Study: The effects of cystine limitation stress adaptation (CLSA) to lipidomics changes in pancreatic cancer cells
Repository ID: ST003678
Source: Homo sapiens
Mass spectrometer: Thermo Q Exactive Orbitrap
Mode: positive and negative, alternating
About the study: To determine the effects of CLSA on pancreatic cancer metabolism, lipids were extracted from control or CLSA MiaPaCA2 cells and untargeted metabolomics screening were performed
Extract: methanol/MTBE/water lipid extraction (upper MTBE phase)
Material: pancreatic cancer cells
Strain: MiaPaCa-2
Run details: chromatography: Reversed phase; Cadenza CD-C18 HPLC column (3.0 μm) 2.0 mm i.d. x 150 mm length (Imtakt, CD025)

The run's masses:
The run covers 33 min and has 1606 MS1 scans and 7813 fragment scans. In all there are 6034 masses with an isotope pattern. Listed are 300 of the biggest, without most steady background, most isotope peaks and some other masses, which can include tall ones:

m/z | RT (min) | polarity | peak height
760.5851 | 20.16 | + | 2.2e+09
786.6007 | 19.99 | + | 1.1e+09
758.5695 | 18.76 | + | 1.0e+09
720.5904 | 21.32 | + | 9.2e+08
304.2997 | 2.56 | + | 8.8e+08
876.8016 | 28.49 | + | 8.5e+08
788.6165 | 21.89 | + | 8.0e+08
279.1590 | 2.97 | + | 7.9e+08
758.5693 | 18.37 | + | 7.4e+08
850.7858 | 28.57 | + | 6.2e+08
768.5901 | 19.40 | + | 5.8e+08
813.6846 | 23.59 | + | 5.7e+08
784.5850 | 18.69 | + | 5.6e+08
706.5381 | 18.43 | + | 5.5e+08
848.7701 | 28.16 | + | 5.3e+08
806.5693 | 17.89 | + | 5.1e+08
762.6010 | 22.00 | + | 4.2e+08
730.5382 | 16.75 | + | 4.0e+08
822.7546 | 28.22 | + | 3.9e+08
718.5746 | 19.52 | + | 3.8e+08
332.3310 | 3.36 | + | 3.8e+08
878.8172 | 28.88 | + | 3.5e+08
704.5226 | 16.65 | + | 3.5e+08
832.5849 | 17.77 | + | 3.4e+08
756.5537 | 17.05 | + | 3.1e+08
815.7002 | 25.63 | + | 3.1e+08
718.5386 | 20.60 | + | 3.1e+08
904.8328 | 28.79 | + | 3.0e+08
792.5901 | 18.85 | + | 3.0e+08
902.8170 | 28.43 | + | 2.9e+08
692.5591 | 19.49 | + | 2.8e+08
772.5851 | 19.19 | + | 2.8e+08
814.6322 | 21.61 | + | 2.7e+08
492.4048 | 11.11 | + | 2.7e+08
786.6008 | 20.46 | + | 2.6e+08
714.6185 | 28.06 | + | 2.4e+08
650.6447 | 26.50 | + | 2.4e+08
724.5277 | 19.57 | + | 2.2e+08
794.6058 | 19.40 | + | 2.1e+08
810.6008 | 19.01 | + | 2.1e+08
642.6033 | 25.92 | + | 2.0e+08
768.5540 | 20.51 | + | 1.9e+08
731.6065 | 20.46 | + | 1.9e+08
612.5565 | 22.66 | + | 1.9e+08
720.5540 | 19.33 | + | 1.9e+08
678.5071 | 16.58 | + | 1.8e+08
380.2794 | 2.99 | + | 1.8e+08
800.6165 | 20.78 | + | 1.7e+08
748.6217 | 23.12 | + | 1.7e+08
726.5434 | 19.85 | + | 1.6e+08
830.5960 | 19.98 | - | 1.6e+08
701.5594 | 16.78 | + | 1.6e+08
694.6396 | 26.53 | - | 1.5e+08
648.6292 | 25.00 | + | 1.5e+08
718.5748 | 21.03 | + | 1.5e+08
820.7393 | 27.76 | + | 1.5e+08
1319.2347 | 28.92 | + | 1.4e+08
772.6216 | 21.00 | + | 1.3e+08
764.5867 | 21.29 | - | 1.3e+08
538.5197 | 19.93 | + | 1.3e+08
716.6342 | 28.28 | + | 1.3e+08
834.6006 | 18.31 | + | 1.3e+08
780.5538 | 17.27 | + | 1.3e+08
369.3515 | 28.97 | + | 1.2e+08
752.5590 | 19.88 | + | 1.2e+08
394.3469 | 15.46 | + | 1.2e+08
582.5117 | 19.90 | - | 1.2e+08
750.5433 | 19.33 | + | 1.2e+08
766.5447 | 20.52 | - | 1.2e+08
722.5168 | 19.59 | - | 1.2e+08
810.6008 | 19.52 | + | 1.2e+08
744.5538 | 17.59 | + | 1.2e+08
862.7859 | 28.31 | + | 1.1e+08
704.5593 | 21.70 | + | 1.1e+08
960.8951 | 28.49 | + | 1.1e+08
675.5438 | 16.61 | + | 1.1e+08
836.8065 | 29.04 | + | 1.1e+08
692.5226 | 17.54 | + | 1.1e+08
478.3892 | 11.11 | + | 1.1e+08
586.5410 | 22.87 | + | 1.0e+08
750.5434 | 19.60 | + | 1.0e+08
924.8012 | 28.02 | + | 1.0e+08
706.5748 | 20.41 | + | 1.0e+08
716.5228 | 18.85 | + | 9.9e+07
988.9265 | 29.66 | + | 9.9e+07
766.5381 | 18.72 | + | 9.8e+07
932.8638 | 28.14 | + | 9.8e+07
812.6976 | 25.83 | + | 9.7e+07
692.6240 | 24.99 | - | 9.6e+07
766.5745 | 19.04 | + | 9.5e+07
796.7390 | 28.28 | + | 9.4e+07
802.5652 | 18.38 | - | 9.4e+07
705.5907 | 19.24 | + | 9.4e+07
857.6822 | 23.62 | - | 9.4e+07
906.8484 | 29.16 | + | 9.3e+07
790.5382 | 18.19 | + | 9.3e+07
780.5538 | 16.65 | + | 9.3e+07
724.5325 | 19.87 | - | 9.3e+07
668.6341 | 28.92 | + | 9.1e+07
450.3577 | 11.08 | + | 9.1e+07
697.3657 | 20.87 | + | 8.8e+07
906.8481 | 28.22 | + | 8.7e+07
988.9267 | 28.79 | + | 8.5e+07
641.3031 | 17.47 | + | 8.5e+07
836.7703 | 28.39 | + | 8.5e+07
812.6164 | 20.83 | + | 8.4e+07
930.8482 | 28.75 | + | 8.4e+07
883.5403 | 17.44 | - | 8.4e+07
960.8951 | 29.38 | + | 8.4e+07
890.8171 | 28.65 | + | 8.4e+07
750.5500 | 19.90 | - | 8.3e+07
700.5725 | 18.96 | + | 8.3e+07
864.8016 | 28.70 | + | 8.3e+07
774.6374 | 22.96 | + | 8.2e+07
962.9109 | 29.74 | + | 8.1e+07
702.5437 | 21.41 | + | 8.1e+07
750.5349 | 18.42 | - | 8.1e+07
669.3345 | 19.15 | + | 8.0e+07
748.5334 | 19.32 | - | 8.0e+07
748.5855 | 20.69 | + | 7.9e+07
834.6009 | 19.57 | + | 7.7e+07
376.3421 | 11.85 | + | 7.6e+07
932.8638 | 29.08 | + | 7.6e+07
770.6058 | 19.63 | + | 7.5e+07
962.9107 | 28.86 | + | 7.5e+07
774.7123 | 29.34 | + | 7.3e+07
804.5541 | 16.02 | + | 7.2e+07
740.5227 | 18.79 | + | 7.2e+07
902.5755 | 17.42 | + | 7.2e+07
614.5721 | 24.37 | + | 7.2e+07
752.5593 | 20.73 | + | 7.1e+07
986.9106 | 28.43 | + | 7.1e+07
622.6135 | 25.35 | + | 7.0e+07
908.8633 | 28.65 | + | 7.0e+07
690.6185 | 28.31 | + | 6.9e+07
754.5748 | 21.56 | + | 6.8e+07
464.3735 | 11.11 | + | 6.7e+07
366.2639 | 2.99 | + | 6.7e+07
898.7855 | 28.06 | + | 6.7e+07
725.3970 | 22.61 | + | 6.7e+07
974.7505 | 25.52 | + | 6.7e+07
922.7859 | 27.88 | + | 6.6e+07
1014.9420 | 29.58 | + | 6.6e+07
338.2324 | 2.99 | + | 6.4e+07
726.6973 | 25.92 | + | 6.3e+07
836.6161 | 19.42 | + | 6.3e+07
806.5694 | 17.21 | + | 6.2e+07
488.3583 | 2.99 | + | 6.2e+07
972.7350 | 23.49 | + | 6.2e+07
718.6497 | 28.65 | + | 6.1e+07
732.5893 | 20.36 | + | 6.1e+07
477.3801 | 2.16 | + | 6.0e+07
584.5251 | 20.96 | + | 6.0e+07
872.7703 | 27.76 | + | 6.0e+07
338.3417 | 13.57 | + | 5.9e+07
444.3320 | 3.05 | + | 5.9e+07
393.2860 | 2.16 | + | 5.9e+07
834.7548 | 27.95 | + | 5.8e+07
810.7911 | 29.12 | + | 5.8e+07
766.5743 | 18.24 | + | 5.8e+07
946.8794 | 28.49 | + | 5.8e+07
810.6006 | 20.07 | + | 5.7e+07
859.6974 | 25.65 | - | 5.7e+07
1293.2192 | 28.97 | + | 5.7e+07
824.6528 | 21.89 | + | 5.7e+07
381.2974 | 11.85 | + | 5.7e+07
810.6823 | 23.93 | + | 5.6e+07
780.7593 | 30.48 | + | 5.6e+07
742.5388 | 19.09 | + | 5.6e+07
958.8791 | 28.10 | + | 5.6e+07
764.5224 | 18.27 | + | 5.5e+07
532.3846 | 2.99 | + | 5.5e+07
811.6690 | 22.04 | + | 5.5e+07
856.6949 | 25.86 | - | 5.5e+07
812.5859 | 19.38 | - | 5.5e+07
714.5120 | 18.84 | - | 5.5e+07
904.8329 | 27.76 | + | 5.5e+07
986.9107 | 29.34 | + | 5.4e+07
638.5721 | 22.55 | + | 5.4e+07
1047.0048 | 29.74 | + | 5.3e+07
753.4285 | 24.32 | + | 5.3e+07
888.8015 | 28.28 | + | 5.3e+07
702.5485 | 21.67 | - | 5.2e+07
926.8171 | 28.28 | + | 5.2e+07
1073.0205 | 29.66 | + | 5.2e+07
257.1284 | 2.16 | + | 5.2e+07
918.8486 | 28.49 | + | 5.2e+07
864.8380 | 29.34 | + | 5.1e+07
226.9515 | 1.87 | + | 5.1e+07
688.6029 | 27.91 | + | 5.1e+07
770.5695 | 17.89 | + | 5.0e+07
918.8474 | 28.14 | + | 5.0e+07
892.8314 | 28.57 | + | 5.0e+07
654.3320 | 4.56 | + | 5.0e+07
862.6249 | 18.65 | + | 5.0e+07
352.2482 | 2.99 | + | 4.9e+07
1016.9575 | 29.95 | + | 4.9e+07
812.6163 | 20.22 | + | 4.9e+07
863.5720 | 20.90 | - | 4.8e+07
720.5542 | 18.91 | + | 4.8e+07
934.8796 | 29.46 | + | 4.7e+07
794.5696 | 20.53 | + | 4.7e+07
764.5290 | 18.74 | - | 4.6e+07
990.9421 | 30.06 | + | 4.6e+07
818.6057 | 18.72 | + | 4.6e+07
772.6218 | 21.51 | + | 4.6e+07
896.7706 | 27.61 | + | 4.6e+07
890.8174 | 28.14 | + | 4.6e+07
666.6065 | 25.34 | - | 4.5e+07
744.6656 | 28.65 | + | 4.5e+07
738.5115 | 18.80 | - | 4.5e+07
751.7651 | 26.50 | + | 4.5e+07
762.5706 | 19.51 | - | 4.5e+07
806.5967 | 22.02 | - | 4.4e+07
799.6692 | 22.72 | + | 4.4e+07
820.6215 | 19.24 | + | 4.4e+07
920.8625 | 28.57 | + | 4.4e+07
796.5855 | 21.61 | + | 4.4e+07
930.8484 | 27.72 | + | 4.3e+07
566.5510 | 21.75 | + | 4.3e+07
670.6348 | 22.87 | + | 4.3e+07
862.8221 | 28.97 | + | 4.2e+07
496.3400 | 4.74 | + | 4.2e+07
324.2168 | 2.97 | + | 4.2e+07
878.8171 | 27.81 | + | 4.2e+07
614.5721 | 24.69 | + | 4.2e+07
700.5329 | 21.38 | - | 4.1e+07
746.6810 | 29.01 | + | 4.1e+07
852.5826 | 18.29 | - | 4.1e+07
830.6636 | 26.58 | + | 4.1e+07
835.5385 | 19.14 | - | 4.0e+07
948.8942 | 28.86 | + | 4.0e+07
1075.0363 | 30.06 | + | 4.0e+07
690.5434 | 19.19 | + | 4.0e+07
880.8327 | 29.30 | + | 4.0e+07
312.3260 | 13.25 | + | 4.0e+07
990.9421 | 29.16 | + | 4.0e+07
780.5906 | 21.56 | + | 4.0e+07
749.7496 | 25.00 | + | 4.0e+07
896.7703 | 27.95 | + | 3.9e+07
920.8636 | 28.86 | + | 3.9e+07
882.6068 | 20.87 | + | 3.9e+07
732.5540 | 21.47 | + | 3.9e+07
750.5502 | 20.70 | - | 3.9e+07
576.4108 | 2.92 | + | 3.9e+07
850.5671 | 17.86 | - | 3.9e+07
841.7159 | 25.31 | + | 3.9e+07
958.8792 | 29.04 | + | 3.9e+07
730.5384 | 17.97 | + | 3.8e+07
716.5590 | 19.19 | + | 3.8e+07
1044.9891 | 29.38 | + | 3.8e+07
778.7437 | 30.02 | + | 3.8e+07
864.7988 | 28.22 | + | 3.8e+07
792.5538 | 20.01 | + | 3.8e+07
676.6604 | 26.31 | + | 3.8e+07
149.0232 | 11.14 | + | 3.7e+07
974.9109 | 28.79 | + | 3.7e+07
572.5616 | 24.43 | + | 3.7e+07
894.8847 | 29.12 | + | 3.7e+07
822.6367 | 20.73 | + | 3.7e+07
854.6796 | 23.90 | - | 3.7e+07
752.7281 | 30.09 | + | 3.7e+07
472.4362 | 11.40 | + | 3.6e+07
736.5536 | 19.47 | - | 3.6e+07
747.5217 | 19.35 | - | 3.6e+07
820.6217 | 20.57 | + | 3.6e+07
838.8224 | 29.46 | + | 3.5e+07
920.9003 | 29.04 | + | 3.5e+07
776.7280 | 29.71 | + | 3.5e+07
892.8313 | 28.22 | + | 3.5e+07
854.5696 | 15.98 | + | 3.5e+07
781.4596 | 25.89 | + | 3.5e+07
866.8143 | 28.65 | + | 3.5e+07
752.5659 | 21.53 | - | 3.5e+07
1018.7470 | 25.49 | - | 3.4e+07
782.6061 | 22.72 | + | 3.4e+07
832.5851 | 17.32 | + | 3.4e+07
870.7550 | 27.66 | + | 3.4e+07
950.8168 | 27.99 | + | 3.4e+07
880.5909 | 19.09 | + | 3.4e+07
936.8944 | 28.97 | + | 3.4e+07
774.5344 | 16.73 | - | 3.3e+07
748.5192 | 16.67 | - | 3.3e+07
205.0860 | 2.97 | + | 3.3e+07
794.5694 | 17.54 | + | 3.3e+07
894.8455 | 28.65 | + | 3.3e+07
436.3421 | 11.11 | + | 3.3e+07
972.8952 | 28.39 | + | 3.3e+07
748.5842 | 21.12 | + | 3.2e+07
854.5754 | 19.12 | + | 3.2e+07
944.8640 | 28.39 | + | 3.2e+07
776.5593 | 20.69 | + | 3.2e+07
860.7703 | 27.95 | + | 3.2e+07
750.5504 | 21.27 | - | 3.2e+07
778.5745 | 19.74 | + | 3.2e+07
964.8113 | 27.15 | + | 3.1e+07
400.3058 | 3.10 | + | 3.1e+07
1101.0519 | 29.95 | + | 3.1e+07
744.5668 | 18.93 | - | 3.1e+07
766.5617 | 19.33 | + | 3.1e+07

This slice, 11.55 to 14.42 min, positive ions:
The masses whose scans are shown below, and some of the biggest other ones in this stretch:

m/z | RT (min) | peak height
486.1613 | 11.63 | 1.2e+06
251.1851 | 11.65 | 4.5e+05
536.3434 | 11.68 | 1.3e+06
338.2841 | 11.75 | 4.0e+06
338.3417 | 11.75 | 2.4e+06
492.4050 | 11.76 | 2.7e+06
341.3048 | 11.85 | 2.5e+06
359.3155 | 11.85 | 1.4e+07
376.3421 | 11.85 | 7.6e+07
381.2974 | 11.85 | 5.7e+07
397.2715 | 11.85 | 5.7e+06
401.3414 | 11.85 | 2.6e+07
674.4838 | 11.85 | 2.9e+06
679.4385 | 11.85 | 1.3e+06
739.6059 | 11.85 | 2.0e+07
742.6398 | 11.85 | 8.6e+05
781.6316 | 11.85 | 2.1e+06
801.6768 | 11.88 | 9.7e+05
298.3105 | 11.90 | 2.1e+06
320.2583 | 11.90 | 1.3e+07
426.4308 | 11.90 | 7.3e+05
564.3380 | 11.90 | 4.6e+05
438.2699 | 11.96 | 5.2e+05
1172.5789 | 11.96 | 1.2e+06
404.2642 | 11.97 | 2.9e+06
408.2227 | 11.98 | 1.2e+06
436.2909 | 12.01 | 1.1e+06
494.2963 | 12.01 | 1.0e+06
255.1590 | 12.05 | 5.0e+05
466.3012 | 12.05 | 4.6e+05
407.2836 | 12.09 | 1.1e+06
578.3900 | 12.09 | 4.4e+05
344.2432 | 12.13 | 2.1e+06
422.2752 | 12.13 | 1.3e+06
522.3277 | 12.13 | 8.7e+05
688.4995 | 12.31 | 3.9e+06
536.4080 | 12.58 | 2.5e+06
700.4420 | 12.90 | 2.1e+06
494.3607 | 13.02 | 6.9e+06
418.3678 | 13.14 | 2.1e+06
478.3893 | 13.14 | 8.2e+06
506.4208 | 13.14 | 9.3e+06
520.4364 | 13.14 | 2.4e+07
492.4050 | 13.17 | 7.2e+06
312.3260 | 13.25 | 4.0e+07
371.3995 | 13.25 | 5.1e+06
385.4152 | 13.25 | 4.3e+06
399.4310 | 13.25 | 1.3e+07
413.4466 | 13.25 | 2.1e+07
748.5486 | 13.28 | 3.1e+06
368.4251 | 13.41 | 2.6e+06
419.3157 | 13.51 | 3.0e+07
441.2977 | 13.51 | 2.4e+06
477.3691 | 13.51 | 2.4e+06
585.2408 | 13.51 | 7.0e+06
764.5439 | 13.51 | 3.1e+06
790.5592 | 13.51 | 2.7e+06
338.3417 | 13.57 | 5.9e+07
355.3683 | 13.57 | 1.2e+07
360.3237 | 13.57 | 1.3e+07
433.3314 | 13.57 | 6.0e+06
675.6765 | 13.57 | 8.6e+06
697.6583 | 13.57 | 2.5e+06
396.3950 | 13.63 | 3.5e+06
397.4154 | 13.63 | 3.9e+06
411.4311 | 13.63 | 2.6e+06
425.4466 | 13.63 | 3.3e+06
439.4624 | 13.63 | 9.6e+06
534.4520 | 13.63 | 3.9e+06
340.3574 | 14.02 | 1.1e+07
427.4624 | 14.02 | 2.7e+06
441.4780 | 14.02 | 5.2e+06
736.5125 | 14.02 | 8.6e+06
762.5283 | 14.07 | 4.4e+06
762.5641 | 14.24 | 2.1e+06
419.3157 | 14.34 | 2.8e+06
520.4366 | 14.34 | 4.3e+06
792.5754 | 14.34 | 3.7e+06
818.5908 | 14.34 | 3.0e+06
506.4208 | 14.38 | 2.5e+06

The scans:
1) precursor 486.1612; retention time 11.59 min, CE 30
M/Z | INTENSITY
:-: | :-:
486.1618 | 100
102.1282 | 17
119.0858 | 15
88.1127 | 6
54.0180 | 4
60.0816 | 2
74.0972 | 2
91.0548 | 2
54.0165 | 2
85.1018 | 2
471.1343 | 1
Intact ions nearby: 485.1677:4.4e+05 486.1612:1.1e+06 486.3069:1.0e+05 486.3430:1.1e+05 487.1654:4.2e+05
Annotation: Precursor ion composition C21H28NO12+; no structure assigned.
Annotated peaks: 85.1018: C6H13+; 91.0548: C7H7+; 119.0858: C9H11+; 486.1618: C21H28NO12+ (precursor)

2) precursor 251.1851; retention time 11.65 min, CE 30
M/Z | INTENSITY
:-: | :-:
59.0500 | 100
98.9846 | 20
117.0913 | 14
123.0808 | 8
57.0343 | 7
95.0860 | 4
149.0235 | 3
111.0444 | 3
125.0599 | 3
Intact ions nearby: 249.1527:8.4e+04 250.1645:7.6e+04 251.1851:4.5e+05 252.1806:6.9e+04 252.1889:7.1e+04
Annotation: [M+H]+ of C12H26O5; a weak lead is Tetrapropylene glycol, CC(O)COC(C)COC(C)COC(C)CO or something close to it.
Annotated peaks: 57.0343: C3H5O+; 59.0500: C3H7O+; 117.0913: C6H13O2+; 123.0808: C8H11O+
Possible structures for C12H26O5 [M+H]+ (probability): Tetrapropylene glycol, CC(O)COC(C)COC(C)COC(C)CO (32%); CC(O)COCC(C)OC(C)COCC(C)O (7%); 1-[2-[2-(2-hydroxypropoxy)propoxy]propoxy]propan-2-ol, CC(O)COCC(C)OCC(C)OCC(C)O (6%); 3-[3-[3-(3-hydroxypropoxy)propoxy]propoxy]propan-1-ol, OCCCOCCCOCCCOCCCO (4%); not listed (51%)

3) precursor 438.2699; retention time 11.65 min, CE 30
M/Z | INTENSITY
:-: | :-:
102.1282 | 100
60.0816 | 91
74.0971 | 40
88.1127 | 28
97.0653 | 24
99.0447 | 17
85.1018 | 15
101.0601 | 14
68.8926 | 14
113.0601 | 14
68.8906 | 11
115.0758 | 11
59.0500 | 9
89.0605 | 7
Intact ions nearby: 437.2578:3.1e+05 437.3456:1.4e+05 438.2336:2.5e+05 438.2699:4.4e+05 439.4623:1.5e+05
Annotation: Low-mass fragments fit 115.0758 C6H11O2+, 113.0601 C6H9O2+, 102.1282 C6H16N+, 101.0601 C5H9O2+, 99.0447 C5H7O2+, 97.0653 C6H9O+, 88.1127 C5H14N+, 85.1018 C6H13+, 74.0971 C4H12N+. Formula: undetermined. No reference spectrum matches.

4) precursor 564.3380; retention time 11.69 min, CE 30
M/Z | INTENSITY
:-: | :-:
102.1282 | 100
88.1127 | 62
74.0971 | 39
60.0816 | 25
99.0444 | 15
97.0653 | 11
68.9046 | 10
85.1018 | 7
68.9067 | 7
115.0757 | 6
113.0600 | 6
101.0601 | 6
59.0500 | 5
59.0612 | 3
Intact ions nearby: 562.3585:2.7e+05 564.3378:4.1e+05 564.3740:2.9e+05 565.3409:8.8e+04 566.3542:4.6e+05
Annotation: Candidate ion formulas, none certain: C27H50NO11+, score 0.70. Assuming C27H50NO11+: peaks explained: 115.0757 C6H11O2+, 113.0600 C6H9O2+, 101.0601 C5H9O2+, 99.0444 C5H7O2+, 97.0653 C6H9O+, 85.1018 C6H13+, 59.0500 C3H7O+. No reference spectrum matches.

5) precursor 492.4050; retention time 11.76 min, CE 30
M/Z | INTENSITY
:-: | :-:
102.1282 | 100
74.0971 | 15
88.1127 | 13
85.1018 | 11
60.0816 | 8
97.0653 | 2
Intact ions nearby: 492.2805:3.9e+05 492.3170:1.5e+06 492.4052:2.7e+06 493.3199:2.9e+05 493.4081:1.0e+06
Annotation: Ion formula probably C30H54NO4+.
Annotated peaks: 85.1018: C6H13+

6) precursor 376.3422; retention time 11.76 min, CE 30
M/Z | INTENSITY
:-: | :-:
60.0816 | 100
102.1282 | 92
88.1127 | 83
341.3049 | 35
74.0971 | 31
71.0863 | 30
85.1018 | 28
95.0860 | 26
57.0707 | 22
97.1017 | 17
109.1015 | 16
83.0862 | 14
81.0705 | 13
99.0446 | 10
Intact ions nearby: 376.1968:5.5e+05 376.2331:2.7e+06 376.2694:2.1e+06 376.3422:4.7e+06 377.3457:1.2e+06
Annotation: Composition C21H46NO4+; not identified further.
Annotated peaks: 57.0707: C4H9+; 71.0863: C5H11+; 81.0705: C6H9+; 83.0862: C6H11+; 85.1018: C6H13+; 95.0860: C7H11+; 97.1017: C7H13+; 99.0446: C5H7O2+; 109.1015: C8H13+; 341.3049: C21H41O3+ loss of H2O + NH3

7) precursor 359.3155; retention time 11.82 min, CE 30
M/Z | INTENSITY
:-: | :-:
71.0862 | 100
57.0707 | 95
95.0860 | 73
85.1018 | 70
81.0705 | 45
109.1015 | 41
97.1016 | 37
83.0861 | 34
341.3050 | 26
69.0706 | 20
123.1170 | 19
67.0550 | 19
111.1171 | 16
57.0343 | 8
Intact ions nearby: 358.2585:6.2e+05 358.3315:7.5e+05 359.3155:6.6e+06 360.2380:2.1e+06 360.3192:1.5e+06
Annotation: Appears at about the same time as scan 6, and together they fit one molecule, C21H42O4, as [M+NH4]+ there and [M+H]+ here. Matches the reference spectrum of MG 18:0: C21H42O4, ion [M+H]+.
Annotated peaks: 57.0343: C3H5O+; 57.0707: C4H9+; 67.0550: C5H7+; 69.0706: C5H9+; 71.0862: C5H11+; 81.0705: C6H9+; 83.0861: C6H11+; 85.1018: C6H13+; 95.0860: C7H11+; 97.1016: C7H13+; 109.1015: C8H13+; 111.1171: C8H15+; 123.1170: C9H15+; 341.3050: C21H41O3+ loss of H2O

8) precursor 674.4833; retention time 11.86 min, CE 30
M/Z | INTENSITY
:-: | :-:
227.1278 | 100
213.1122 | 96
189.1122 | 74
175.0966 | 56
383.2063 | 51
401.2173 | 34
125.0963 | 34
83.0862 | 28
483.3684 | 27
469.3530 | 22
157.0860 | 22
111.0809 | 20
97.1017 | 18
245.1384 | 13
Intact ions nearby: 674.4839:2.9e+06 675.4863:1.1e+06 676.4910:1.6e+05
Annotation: Ion formula probably C36H68NO10+.
Annotated peaks: 83.0862: C6H11+; 97.1017: C7H13+; 111.0809: C7H11O+; 125.0963: C8H13O+; 157.0860: C8H13O3+; 175.0966: C8H15O4+; 189.1122: C9H17O4+; 213.1122: C11H17O4+; 227.1278: C12H19O4+; 245.1384: C12H21O5+; 401.2173: C20H33O8+; 469.3530: C27H49O6+; 483.3684: C28H51O6+

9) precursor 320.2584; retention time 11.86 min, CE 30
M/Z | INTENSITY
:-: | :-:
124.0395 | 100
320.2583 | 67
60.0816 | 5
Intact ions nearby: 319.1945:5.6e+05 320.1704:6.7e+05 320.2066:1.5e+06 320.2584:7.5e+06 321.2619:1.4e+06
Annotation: Composition C20H34NO2+; not identified further.
Annotated peaks: 60.0816: C3H10N+; 124.0395: C6H6NO2+; 320.2583: C20H34NO2+ (precursor)

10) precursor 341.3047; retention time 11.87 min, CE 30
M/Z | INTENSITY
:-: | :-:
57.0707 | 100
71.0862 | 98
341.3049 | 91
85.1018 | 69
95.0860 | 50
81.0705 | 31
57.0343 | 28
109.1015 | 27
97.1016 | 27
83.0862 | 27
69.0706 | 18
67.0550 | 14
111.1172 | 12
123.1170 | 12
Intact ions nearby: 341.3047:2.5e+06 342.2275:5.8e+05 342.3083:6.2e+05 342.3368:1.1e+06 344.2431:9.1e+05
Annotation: Elutes with scan 7, and the two masses fit one molecule, C21H42O4, as [M+H]+ there and [M+H-H2O]+ here. Lipid MG 18:0 (C21H42O4, [M+H-H2O]+); chains and positions are not fixed.
Annotated peaks: 57.0343: C3H5O+; 57.0707: C4H9+; 67.0550: C5H7+; 69.0706: C5H9+; 71.0862: C5H11+; 81.0705: C6H9+; 83.0862: C6H11+; 85.1018: C6H13+; 95.0860: C7H11+; 97.1016: C7H13+; 109.1015: C8H13+; 111.1172: C8H15+; 123.1170: C9H15+; 341.3049: C21H41O3+ (precursor)

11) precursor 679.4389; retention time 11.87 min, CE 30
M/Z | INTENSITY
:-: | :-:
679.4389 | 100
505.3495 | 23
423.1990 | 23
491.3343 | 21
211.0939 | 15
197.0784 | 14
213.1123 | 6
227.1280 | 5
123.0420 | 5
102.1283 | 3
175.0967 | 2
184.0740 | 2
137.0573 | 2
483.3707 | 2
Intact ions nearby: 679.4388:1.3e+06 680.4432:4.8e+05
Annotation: Ion formula probably C36H64NaO10+.
Annotated peaks: 123.0420: C5H8NaO2+; 137.0573: C6H10NaO2+; 175.0967: C8H15O4+; 197.0784: C8H14NaO4+; 211.0939: C9H16NaO4+; 213.1123: C11H17O4+; 227.1280: C12H19O4+; 423.1990: C20H32NaO8+; 491.3343: C27H48NaO6+; 505.3495: C28H50NaO6+; 679.4389: C36H64NaO10+ (precursor)

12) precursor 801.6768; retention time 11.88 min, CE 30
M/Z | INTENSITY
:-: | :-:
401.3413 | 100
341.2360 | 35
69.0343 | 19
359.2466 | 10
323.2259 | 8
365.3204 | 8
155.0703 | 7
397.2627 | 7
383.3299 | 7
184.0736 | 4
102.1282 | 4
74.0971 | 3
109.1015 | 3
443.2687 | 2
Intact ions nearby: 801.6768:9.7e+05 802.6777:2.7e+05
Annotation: Composition C54H89O4+; not identified further. Class: Steroids and steroid derivatives.
Annotated peaks: 69.0343: C4H5O+; 155.0703: C8H11O3+; 365.3204: C27H41+; 383.3299: C27H43O+; 401.3413: C27H45O2+

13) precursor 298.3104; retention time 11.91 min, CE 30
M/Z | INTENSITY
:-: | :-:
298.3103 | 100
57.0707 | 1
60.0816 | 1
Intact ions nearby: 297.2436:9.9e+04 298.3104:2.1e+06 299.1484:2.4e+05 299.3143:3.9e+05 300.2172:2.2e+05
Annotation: Composition C19H40NO+; not identified further.
Annotated peaks: 57.0707: C4H9+; 60.0816: C3H10N+; 298.3103: C19H40NO+ (precursor)

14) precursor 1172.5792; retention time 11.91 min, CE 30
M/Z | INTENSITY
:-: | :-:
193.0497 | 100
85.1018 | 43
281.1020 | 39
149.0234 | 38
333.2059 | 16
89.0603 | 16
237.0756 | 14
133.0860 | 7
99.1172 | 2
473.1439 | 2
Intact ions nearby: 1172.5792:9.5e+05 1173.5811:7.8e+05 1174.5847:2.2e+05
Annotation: Low-mass fragments fit 133.0860 C6H13O3+, 89.0603 C4H9O2+, 85.1018 C6H13+. Formula: undetermined. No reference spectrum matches.

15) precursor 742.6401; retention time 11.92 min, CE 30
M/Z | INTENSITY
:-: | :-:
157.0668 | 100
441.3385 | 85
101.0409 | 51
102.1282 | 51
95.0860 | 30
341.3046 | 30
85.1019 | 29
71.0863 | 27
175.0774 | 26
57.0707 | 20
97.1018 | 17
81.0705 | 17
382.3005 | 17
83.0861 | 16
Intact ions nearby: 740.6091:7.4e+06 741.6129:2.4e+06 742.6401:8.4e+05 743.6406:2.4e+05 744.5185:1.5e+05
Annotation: Low-mass fragments fit 102.1282 C6H16N+, 97.1018 C7H13+, 95.0860 C7H11+, 85.1019 C6H13+, 83.0861 C6H11+, 81.0705 C6H9+. Formula: undetermined. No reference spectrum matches.

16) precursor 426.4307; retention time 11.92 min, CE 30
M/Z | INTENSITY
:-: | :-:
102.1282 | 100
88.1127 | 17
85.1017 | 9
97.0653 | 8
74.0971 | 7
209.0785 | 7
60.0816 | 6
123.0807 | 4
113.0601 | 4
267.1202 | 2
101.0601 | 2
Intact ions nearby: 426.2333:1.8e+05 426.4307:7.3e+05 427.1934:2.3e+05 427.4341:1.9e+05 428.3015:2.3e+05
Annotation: Composition C27H56NO2+; not identified further.
Annotated peaks: 85.1017: C6H13+; 97.0653: C6H9O+; 113.0601: C6H9O2+; 123.0807: C8H11O+

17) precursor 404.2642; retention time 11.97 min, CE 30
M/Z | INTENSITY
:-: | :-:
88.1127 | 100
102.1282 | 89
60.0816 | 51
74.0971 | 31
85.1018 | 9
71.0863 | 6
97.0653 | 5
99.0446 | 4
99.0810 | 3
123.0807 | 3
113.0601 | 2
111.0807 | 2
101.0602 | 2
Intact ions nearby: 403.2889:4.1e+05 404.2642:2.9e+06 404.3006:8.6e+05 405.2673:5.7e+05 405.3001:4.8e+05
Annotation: Low-mass fragments fit 102.1282 C6H16N+, 88.1127 C5H14N+, 85.1018 C6H13+, 74.0971 C4H12N+, 71.0863 C5H11+. Formula: undetermined. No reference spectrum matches.

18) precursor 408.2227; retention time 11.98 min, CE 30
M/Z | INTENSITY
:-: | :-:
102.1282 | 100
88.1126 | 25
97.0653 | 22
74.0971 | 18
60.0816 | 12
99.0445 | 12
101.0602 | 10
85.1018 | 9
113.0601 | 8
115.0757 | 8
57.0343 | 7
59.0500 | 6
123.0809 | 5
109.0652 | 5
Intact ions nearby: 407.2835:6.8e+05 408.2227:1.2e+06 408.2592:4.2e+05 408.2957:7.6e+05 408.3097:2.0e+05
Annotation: Ion formula probably C18H34NO9+. The spectrum may be mixed.
Annotated peaks: 57.0343: C3H5O+; 59.0500: C3H7O+; 85.1018: C6H13+; 97.0653: C6H9O+; 99.0445: C5H7O2+; 101.0602: C5H9O2+; 109.0652: C7H9O+; 113.0601: C6H9O2+; 115.0757: C6H11O2+; 123.0809: C8H11O+

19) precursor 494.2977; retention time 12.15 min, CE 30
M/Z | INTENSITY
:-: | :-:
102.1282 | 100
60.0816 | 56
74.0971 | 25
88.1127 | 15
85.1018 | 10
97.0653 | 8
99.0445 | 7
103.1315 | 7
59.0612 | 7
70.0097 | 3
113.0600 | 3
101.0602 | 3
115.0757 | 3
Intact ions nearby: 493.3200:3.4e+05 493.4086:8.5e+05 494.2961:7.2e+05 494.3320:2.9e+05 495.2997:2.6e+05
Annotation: Low-mass fragments fit 102.1282 C6H16N+, 99.0445 C5H7O2+, 97.0653 C6H9O+, 88.1127 C5H14N+, 85.1018 C6H13+, 74.0971 C4H12N+. Formula: undetermined. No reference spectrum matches.

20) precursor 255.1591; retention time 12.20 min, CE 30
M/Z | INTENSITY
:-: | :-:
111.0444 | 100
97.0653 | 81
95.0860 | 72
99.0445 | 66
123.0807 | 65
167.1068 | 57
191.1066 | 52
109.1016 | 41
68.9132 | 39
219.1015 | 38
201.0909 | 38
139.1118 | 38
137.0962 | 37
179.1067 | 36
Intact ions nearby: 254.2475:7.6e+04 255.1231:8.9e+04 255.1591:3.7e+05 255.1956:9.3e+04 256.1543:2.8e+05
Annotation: Composition C14H23O4+; not identified further.
Annotated peaks: 95.0860: C7H11+; 97.0653: C6H9O+; 99.0445: C5H7O2+; 109.1016: C8H13+; 111.0444: C6H7O2+; 123.0807: C8H11O+; 137.0962: C9H13O+; 139.1118: C9H15O+; 167.1068: C10H15O2+ loss of C4H8O2; 179.1067: C11H15O2+ loss of C3H8O2; 191.1066: C12H15O2+

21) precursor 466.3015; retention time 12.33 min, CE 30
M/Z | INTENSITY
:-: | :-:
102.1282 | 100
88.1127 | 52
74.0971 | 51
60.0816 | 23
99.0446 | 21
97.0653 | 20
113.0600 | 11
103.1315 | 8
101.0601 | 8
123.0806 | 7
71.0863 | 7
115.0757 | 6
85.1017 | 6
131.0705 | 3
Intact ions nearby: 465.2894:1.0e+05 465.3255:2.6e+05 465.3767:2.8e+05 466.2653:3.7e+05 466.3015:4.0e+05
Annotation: Candidate ion formulas, none certain: C22H44NO9+, score 0.65. Assuming C22H44NO9+: fragments: 123.0806 C8H11O+, 115.0757 C6H11O2+, 113.0600 C6H9O2+, 101.0601 C5H9O2+, 99.0446 C5H7O2+, 97.0653 C6H9O+, 85.1017 C6H13+, 71.0863 C5H11+. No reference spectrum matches.

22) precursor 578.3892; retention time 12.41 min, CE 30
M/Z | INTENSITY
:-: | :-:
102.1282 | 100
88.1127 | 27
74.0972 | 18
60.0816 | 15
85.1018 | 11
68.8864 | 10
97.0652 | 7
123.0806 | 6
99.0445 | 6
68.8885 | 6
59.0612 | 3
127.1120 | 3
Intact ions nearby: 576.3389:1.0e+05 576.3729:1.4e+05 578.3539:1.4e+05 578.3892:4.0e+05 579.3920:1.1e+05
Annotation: Low-mass fragments fit 123.0806 C8H11O+, 102.1282 C6H16N+, 99.0445 C5H7O2+, 97.0652 C6H9O+, 88.1127 C5H14N+, 85.1018 C6H13+, 74.0972 C4H12N+. Candidate ion formulas, none certain: C29H56NO10+, score 0.42. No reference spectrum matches.

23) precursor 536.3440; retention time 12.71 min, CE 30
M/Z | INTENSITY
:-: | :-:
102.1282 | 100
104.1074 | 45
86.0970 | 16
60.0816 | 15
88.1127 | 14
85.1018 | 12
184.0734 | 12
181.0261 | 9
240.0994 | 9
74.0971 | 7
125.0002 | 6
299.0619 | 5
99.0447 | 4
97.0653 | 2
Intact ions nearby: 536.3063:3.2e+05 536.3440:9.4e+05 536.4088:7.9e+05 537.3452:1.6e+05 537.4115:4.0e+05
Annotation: Low-mass fragments fit 104.1074 C5H14NO+, 102.1282 C6H16N+, 88.1127 C5H14N+, 86.0970 C5H12N+, 85.1018 C6H13+, 74.0971 C4H12N+. Formula: undetermined. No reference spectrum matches. The spectrum may be mixed.

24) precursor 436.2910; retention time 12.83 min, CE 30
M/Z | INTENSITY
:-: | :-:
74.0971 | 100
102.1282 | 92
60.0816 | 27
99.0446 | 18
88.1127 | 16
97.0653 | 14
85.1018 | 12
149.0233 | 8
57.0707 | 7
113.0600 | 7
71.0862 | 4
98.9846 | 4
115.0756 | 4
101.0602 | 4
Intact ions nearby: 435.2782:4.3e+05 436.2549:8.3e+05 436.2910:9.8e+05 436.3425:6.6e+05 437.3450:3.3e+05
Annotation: Candidate ion formulas, none certain: C21H42NO8+, score 0.82. Assuming C21H42NO8+: peaks explained: 149.0233 C8H5O3+, 115.0756 C6H11O2+, 113.0600 C6H9O2+, 99.0446 C5H7O2+, 97.0653 C6H9O+, 85.1018 C6H13+, 71.0862 C5H11+, 57.0707 C4H9+. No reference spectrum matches. The spectrum may be mixed.

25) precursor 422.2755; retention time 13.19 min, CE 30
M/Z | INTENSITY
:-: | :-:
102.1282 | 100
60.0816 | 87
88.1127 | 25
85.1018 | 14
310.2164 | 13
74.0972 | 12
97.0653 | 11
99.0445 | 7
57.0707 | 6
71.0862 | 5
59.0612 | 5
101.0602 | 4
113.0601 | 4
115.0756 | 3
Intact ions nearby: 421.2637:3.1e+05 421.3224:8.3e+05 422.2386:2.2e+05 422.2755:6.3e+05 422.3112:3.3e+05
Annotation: Low-mass fragments fit 102.1282 C6H16N+, 99.0445 C5H7O2+, 97.0653 C6H9O+, 88.1127 C5H14N+, 85.1018 C6H13+, 74.0972 C4H12N+, 71.0862 C5H11+. Formula: undetermined. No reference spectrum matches. The spectrum may be mixed.

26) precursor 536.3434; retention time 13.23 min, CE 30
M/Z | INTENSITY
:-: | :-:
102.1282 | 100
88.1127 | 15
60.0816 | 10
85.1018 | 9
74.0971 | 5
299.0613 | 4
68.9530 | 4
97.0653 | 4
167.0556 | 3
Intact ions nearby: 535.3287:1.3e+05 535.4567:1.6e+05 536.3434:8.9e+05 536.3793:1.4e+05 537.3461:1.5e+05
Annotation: Low-mass fragments fit 102.1282 C6H16N+, 88.1127 C5H14N+, 85.1018 C6H13+, 74.0971 C4H12N+. Candidate ion formulas, none certain: C26H50NO10+, score 0.83. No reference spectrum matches.

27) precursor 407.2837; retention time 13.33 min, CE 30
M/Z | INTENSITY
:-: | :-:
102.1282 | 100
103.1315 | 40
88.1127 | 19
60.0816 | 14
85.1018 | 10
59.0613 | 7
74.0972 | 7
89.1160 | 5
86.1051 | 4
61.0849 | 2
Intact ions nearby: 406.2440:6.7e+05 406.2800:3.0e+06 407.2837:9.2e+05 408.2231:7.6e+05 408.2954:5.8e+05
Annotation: Low-mass fragments fit 102.1282 C6H16N+, 88.1127 C5H14N+, 85.1018 C6H13+, 74.0972 C4H12N+. Formula: undetermined. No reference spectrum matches.

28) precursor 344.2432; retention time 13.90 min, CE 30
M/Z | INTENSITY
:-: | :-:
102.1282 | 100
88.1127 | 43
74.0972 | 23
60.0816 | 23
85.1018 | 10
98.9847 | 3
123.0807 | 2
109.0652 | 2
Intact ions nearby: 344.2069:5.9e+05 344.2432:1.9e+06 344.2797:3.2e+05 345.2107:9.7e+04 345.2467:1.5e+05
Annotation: Ion formula probably C18H34NO5+.
Annotated peaks: 60.0816: C3H10N+; 74.0972: C4H12N+; 85.1018: C6H13+; 88.1127: C5H14N+; 102.1282: C6H16N+

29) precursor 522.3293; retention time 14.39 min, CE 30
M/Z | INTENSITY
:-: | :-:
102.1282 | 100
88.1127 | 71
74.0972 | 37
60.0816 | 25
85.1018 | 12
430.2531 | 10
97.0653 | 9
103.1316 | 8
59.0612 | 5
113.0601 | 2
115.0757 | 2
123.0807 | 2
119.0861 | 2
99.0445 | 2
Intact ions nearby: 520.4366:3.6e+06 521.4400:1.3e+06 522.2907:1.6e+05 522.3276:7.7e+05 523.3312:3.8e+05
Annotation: Low-mass fragments fit 102.1282 C6H16N+, 97.0653 C6H9O+, 88.1127 C5H14N+, 85.1018 C6H13+, 74.0972 C4H12N+. Candidate ion formulas, none certain: C25H48NO10+, score 0.17. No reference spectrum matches.

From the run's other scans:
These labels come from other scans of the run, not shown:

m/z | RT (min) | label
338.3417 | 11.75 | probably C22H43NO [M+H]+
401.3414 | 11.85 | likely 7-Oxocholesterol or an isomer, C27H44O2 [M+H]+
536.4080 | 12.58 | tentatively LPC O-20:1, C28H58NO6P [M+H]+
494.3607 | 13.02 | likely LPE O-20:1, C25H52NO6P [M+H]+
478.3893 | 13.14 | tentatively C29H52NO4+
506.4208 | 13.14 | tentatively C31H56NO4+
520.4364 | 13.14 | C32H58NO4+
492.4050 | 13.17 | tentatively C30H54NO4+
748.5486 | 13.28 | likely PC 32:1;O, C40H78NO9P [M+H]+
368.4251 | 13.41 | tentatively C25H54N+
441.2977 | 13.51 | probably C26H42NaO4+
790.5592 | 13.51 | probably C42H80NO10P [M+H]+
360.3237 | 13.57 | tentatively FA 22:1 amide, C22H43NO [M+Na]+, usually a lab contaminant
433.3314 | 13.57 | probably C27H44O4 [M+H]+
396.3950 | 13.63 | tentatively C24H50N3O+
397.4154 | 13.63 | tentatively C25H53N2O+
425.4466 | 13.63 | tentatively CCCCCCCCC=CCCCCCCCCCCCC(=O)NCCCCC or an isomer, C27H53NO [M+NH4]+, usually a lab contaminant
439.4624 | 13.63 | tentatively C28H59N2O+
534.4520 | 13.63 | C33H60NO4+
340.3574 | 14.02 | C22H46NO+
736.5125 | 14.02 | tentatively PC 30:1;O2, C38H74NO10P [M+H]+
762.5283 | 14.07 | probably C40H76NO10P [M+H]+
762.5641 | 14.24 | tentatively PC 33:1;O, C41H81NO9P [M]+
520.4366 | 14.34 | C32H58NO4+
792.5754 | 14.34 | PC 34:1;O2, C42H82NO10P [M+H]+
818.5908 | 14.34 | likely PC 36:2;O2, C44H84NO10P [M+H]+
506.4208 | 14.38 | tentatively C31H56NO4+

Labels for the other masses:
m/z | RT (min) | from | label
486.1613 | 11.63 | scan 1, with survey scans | probably an isotope peak of 484.1636, and not the ion that its scan alone suggests
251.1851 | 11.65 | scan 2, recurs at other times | tentatively Tetrapropylene glycol or an isomer, C12H26O5 [M+H]+, usually a lab contaminant (perhaps background, or a peak's tail)
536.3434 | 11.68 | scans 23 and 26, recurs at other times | no label (perhaps background, or a peak's tail)
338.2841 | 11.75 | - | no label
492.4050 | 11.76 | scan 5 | tentatively C30H54NO4+
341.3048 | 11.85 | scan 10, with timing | probably [M+H-H2O]+ of the molecule that gives 359.3155 (putatively MG 18:0)
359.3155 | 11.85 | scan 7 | putatively MG 18:0, C21H42O4 [M+H]+
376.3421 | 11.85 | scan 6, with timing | probably [M+NH4]+ of the molecule that gives 359.3155 (putatively MG 18:0)
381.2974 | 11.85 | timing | probably [M+Na]+ of the molecule that gives 359.3155 (putatively MG 18:0)
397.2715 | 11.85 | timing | probably [M+K]+ of the molecule that gives 359.3155 (putatively MG 18:0)
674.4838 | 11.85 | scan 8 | tentatively C36H68NO10+
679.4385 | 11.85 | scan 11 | tentatively C36H64NaO10+
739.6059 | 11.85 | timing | probably [2M+Na]+ of the molecule that gives 359.3155 (putatively MG 18:0)
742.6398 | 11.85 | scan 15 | no label
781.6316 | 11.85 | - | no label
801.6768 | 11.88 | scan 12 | C54H89O4+
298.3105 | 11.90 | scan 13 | C19H40NO+
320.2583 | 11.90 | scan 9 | C20H34NO2+
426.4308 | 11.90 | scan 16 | C27H56NO2+
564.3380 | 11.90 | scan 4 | no label
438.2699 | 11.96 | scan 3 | no label
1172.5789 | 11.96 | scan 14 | no label
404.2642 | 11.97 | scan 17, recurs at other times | no label (perhaps background, or a peak's tail)
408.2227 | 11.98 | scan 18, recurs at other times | tentatively C18H34NO9+ (the spectrum may be mixed) (perhaps background, or a peak's tail)
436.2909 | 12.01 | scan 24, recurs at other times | no label (perhaps background, or a peak's tail)
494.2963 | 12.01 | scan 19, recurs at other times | no label (perhaps background, or a peak's tail)
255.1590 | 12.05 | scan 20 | C14H23O4+
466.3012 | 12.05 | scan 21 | no label
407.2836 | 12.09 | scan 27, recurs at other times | no label (perhaps background, or a peak's tail)
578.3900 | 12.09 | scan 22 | no label
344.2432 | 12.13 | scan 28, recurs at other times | tentatively C18H34NO5+ (perhaps background, or a peak's tail)
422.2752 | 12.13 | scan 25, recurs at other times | no label (perhaps background, or a peak's tail)
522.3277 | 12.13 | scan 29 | no label
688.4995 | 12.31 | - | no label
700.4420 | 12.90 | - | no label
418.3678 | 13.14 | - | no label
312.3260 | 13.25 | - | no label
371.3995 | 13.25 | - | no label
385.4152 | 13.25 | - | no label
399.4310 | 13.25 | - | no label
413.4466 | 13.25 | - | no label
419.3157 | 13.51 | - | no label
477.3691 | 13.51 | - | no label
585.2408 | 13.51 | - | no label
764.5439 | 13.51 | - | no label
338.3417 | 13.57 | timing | probably [M+H]+ of the molecule that gives 360.3237 (tentatively FA 22:1 amide), usually a lab contaminant
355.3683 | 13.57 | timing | probably [M+NH4]+ of the molecule that gives 360.3237 (tentatively FA 22:1 amide), usually a lab contaminant
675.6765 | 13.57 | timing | probably [2M+H]+ of the molecule that gives 360.3237 (tentatively FA 22:1 amide), usually a lab contaminant
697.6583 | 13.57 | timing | probably [2M+Na]+ of the molecule that gives 360.3237 (tentatively FA 22:1 amide), usually a lab contaminant
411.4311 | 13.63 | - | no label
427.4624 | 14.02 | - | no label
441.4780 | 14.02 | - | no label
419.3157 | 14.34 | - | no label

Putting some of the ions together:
- At 11.85 min, 6 masses probably come from one molecule, putatively MG 18:0 (C21H42O4): 359.3155 [M+H]+, 381.2974 [M+Na]+, 376.3421 [M+NH4]+, 397.2715 [M+K]+, 341.3048 [M+H-H2O]+ and 739.6059 [2M+Na]+.
- At 13.57 min, 5 masses probably come from one molecule, tentatively FA 22:1 amide (C22H43NO), usually a lab contaminant: 360.3237 [M+Na]+, 338.3417 [M+H]+, 355.3683 [M+NH4]+, 675.6765 [2M+H]+ and 697.6583 [2M+Na]+.